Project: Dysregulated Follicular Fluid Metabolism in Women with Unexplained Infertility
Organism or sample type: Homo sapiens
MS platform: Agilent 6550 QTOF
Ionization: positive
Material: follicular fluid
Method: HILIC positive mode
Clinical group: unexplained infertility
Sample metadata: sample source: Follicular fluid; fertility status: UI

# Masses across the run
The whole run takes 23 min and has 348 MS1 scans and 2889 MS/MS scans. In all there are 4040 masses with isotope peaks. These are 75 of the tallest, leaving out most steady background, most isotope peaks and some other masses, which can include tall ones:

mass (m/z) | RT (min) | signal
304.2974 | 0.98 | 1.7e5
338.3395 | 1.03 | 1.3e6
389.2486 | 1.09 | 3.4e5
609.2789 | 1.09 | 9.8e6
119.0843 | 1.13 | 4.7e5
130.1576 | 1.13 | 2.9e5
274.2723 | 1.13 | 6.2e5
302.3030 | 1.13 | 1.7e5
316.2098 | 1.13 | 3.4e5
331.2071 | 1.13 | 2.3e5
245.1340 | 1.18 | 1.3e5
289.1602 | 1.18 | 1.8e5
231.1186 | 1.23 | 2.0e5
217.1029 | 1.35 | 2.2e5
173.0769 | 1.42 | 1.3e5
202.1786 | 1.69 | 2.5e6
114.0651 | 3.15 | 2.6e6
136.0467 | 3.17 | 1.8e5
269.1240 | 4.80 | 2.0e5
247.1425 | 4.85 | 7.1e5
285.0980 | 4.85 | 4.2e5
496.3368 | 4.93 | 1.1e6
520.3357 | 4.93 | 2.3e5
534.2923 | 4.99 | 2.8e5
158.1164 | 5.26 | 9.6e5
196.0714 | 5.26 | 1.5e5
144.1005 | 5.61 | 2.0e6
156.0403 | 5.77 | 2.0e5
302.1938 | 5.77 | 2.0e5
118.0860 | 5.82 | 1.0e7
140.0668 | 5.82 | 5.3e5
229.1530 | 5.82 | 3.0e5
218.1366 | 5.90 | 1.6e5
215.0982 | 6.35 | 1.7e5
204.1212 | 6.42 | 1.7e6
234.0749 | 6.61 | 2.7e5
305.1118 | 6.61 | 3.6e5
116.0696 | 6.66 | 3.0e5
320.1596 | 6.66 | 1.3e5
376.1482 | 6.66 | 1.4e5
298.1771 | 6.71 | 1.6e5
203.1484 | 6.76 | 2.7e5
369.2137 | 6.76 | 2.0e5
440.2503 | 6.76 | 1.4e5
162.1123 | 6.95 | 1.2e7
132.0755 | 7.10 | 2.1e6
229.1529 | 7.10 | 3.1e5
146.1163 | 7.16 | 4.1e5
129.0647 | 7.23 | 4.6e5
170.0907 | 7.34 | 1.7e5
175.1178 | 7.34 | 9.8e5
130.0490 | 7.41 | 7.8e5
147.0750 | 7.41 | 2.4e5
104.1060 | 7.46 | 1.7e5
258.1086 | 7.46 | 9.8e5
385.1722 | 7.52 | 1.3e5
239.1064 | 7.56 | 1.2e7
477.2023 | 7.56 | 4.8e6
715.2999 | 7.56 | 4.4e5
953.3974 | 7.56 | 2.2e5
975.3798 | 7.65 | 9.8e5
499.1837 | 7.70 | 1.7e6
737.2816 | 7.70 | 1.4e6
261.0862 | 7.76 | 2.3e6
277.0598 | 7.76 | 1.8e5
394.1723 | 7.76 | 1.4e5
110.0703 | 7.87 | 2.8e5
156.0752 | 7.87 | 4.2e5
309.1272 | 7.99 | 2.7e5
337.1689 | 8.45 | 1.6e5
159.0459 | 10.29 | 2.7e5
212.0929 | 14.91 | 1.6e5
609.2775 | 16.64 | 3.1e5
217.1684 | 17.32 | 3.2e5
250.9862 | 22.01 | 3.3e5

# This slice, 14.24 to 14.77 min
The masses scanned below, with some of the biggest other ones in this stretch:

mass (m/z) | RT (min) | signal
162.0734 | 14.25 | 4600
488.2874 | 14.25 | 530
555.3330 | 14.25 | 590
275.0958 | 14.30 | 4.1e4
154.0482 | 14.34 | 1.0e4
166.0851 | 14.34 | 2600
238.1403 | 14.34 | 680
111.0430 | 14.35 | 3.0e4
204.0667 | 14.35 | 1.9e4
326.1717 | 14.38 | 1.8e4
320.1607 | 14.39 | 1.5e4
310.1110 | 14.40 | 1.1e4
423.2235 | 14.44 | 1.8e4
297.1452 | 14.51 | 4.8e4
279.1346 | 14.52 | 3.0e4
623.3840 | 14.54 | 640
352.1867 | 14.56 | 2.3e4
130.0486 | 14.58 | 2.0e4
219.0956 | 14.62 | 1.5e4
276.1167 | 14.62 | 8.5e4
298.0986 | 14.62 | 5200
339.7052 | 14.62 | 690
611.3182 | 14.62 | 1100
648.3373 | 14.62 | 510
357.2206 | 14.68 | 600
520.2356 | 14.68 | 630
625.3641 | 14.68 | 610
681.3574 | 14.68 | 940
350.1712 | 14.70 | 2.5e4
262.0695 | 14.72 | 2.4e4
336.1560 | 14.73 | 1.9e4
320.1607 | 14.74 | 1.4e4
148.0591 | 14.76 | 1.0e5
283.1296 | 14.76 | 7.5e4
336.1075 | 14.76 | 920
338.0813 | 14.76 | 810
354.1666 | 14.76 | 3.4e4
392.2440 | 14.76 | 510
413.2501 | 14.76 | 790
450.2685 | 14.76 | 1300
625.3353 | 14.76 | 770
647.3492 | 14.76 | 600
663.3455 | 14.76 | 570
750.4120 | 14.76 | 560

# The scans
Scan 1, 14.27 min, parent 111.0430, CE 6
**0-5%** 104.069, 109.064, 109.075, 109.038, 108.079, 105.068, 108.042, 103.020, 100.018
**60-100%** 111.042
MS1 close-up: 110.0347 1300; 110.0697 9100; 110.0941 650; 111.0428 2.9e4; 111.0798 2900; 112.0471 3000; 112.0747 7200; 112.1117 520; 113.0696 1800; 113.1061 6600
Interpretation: Tentative composition C6H7O2+. May be an in-source fragment.

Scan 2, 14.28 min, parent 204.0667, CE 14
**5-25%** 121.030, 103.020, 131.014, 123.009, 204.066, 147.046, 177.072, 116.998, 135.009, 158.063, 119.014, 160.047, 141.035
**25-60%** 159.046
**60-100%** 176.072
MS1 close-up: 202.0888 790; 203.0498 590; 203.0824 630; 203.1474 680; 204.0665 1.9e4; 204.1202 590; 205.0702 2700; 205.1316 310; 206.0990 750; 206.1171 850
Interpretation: Neutral losses: CO to 176.072, CH3NO to 159.046. Ranked ion formulas (unconfirmed): C8H14NO3S+ 0.86. Under C8H14NO3S+: fragment formulas: 176.072 C7H14NO2S+, 159.046 C7H11O2S+, 158.063 C7H12NOS+, 147.046 C6H11O2S+, 141.035 C7H9OS+, 131.014 C5H7O2S+, 119.014 C4H7O2S+, 103.020 C4H7OS+. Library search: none.

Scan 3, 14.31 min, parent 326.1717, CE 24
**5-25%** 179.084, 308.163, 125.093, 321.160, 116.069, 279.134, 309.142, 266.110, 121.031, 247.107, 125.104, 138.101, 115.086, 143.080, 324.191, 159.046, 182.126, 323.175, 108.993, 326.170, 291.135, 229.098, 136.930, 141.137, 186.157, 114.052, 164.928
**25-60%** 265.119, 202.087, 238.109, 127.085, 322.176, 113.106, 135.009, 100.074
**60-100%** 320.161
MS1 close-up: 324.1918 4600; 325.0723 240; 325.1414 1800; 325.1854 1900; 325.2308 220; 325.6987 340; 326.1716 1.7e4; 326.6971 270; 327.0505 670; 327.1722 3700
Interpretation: By mass alone: 141.137 C8H17N2+, 138.101 C7H12N3+, 116.069 C5H10NO2+, 115.086 C5H11N2O+, 113.106 C6H13N2+. No formula scored well. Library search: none.

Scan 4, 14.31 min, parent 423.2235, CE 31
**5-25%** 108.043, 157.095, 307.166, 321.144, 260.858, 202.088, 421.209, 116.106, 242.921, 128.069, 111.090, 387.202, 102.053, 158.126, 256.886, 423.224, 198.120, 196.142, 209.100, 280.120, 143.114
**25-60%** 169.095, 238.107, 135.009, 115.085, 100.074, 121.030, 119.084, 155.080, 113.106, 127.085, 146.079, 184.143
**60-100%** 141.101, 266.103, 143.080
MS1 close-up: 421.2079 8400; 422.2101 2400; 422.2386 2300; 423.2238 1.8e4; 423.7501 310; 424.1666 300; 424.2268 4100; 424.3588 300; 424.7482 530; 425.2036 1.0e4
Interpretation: Neutral losses: 2 H2O to 387.202. By mass alone: 143.080 C6H11N2O2+, 119.084 C9H11+, 115.085 C5H11N2O+, 113.106 C6H13N2+, 111.090 C6H11N2+. No formula scored well. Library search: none.

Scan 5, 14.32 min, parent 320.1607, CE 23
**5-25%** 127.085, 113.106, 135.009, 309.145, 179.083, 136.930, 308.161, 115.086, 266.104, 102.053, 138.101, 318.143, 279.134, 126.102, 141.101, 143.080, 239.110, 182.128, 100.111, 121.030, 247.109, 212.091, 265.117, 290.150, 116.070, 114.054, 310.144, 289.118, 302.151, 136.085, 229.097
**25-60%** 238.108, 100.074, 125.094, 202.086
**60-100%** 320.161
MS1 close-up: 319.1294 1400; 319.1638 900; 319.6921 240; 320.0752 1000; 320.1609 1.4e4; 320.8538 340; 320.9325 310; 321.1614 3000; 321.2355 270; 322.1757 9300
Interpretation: Neutral losses: H2O to 302.151, CH2O to 290.150, CH5N to 289.118, C3H9NO2 to 229.097. By mass alone: 143.080 C6H11N2O2+, 138.101 C7H12N3+, 136.085 C7H10N3+, 116.070 C5H10NO2+, 115.086 C5H11N2O+, 114.054 C5H8NO2+, 113.106 C6H13N2+, 102.053 C4H8NO2+, 100.111 C6H14N+. No formula scored well. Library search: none.

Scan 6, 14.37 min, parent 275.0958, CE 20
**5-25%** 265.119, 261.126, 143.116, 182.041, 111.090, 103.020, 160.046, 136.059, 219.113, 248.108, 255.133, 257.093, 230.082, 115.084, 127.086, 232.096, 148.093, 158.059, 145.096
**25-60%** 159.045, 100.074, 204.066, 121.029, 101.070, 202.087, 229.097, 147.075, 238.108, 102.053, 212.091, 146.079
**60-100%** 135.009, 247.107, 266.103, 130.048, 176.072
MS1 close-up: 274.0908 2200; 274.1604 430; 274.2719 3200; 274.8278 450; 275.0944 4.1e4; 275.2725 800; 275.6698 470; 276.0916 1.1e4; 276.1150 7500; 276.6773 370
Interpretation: By mass alone: 147.075 C5H11N2O3+, 146.079 C6H12NO3+, 145.096 C6H13N2O2+, 130.048 C5H8NO3+, 101.070 C4H9N2O+. No formula scored well. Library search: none.

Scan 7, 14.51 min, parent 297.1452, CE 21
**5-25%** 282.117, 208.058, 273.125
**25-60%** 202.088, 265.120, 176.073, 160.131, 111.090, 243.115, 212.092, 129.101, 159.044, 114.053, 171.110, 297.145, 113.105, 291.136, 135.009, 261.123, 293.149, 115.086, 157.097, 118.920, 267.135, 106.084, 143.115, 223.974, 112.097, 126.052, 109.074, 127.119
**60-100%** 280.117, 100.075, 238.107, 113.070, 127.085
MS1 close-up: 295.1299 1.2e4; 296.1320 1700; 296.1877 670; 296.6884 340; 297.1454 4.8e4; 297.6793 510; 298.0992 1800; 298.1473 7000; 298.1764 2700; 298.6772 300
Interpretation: Neutral losses: NH3 to 280.117, CH4O to 265.120, 2 H2O to 261.123, 3 H2O to 243.115. By mass alone: 129.101 C6H13N2O+, 115.086 C5H11N2O+, 113.070 C5H9N2O+, 111.090 C6H11N2+, 109.074 C6H9N2+. Ranked ion formulas (unconfirmed): C11H25N2O5S+ 0.46. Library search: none.

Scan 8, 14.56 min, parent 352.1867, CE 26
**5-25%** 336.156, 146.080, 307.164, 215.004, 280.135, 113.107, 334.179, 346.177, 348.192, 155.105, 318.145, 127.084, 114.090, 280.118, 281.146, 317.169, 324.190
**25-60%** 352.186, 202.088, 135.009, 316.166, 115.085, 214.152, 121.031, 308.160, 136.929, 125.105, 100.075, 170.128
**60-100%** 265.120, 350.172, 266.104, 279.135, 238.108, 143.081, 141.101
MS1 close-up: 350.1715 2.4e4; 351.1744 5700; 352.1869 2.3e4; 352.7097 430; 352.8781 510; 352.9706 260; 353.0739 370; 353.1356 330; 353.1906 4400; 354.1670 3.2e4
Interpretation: Neutral losses: CO to 324.190, 2 H2O to 316.166, CH3NO to 307.164. Ranked ion formulas (unconfirmed): C14H30N3O5S+ 0.57. The first would be C14H29N3O5S as [M+H]+. Under C14H30N3O5S+: fragment formulas: 336.156 C13H26N3O5S+, 334.179 C14H28N3O4S+, 318.145 C13H24N3O4S+, 316.166 C14H26N3O3S+, 308.160 C12H26N3O4S+, 280.118 C11H22NO5S+, 279.135 C11H23N2O4S+, 266.104 C10H20NO5S+, 265.120 C10H21N2O4S+, 238.108 C9H20NO4S+, 202.088 C9H16NO2S+, 170.128 C8H16N3O+, 155.105 C9H15O2+, 146.080 C6H12NO3+, 143.081 C6H11N2O2+, 141.101 C7H13N2O+, 121.031 C4H9O2S+, 115.085 C5H11N2O+, 114.090 C6H12NO+, 113.107 C6H13N2+, 100.075 C5H10NO+. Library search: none.

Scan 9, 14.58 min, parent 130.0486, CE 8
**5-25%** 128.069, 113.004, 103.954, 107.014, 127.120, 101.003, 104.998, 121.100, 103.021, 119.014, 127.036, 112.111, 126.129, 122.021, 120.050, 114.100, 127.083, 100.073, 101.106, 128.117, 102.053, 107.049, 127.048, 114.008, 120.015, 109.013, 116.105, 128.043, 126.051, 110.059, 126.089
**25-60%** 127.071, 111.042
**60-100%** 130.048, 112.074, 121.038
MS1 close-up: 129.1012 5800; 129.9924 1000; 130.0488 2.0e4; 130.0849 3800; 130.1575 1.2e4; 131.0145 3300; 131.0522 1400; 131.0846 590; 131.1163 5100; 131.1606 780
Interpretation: Tentative composition C5H8NO3+. Some main peaks are unassigned, so the spectrum may be mixed.

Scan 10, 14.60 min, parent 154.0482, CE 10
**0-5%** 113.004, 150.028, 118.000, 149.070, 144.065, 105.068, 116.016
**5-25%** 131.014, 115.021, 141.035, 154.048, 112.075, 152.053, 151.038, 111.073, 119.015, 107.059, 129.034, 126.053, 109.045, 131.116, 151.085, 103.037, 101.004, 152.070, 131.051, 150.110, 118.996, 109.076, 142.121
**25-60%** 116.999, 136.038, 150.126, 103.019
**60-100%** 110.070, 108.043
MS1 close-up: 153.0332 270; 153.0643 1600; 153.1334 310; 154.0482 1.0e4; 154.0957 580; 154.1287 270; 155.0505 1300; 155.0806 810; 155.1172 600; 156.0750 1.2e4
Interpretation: Tentative composition C7H8NO3+. This spectrum alone may not be enough to confirm it. Some main peaks are unassigned, so the spectrum may be mixed.

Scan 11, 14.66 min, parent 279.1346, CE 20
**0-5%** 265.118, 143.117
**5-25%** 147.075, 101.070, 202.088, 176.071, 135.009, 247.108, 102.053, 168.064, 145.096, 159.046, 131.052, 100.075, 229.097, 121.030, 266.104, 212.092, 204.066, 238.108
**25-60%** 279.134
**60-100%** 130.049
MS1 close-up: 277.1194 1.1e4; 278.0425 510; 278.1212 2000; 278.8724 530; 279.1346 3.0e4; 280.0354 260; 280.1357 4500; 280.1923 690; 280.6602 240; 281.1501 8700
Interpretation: Neutral losses: CH4O to 247.108. By mass alone: 147.075 C5H11N2O3+, 130.049 C5H8NO3+, 101.070 C4H9N2O+. Ranked ion formulas (unconfirmed): C11H23N2O4S+ 0.19. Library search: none.

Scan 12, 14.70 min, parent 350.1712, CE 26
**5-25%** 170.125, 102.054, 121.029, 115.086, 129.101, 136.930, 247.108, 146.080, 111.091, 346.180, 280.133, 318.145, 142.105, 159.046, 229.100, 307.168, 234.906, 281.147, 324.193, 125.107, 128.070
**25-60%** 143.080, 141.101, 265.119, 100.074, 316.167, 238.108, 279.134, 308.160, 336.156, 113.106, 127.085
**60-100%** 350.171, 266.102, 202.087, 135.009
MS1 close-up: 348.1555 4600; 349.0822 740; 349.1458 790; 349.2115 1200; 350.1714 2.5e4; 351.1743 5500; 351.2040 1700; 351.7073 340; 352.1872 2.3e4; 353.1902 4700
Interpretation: Neutral losses: CH4O to 318.145, C2H2O to 308.160. By mass alone: 146.080 C6H12NO3+, 143.080 C6H11N2O2+, 128.070 C6H10NO2+, 125.107 C7H13N2+, 115.086 C5H11N2O+, 113.106 C6H13N2+, 111.091 C6H11N2+, 102.054 C4H8NO2+. Ranked ion formulas (unconfirmed): C14H28N3O5S+ 0.10. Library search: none.

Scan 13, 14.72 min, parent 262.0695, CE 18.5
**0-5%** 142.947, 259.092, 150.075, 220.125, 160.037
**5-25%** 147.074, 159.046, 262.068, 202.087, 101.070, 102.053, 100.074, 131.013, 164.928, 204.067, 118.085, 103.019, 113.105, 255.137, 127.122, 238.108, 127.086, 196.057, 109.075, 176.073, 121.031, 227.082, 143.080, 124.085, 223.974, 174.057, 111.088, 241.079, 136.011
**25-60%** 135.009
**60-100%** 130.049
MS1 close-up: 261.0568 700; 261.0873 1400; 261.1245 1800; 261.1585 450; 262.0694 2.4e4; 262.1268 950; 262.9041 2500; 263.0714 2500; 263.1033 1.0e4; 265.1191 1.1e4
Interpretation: By mass alone: 147.074 C5H11N2O3+, 143.080 C6H11N2O2+, 130.049 C5H8NO3+, 124.085 C6H10N3+, 118.085 C5H12NO2+, 109.075 C6H9N2+, 101.070 C4H9N2O+. No formula scored well. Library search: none.

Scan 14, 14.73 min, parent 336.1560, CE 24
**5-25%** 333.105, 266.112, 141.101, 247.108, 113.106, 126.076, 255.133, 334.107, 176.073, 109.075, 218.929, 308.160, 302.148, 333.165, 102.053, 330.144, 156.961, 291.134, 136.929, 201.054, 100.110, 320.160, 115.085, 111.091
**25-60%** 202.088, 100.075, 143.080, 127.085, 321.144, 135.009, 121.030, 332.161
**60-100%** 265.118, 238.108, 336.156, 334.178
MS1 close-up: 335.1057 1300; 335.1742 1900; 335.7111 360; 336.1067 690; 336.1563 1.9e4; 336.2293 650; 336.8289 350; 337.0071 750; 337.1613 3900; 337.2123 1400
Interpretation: Neutral losses: CO to 308.160. By mass alone: 143.080 C6H11N2O2+, 115.085 C5H11N2O+, 113.106 C6H13N2+, 111.091 C6H11N2+, 109.075 C6H9N2+, 100.110 C6H14N+. No formula scored well. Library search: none.

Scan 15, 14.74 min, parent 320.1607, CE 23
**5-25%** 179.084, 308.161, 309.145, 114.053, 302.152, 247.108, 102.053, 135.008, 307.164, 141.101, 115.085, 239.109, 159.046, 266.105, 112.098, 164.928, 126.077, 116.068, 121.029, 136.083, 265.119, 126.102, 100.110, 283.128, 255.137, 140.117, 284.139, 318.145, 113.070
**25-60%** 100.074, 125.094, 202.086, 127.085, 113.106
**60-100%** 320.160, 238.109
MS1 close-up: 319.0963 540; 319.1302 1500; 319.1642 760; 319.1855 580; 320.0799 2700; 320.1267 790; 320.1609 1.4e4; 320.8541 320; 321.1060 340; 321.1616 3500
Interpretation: Ranked ion formulas (unconfirmed): C13H26N3O4S+ 0.51. The first would be C13H25N3O4S as [M+H]+. Under C13H26N3O4S+: fragments: 302.152 C13H24N3O3S+, 284.139 C13H22N3O2S+, 265.119 C10H21N2O4S+, 247.108 C10H19N2O3S+, 238.109 C9H20NO4S+, 179.084 C6H15N2O2S+, 159.046 C7H11O2S+, 141.101 C7H13N2O+, 140.117 C7H14N3+, 127.085 C6H11N2O+, 126.102 C6H12N3+, 115.085 C5H11N2O+, 113.106 C6H13N2+, 113.070 C5H9N2O+, 100.110 C6H14N+, 100.074 C5H10NO+. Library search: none.

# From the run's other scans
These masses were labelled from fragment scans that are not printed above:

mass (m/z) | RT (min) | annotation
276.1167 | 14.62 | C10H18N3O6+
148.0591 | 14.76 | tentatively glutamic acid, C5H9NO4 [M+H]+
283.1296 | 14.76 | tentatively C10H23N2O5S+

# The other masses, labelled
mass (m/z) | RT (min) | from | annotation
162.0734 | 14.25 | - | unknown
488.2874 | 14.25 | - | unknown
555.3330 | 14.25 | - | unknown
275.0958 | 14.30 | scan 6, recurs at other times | unknown (perhaps background, or a peak's tail)
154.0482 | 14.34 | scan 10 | tentatively C7H8NO3+ (the spectrum may be mixed)
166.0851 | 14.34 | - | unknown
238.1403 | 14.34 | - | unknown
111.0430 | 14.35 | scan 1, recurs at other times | tentatively C6H7O2+ (perhaps background, or a peak's tail)
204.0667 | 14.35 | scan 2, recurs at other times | unknown (perhaps background, or a peak's tail)
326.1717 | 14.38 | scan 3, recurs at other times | unknown (perhaps background, or a peak's tail)
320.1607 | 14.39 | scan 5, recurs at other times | unknown (perhaps background, or a peak's tail)
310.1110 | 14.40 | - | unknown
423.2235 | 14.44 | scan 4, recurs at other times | unknown (perhaps background, or a peak's tail)
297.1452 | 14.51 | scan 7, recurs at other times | unknown (perhaps background, or a peak's tail)
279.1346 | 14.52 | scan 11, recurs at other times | unknown (perhaps background, or a peak's tail)
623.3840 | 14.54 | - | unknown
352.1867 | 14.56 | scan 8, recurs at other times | unknown (perhaps background, or a peak's tail)
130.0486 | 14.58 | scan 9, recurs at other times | tentatively C5H8NO3+ (the spectrum may be mixed) (perhaps background, or a peak's tail)
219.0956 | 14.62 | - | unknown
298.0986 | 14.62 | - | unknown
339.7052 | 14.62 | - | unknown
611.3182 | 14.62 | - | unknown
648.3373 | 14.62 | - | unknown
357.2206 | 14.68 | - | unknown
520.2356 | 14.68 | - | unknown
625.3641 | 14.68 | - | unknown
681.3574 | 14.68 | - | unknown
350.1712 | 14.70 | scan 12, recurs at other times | unknown (perhaps background, or a peak's tail)
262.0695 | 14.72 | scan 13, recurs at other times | unknown (perhaps background, or a peak's tail)
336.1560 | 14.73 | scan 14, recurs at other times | unknown (perhaps background, or a peak's tail)
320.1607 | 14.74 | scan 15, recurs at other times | unknown (perhaps background, or a peak's tail)
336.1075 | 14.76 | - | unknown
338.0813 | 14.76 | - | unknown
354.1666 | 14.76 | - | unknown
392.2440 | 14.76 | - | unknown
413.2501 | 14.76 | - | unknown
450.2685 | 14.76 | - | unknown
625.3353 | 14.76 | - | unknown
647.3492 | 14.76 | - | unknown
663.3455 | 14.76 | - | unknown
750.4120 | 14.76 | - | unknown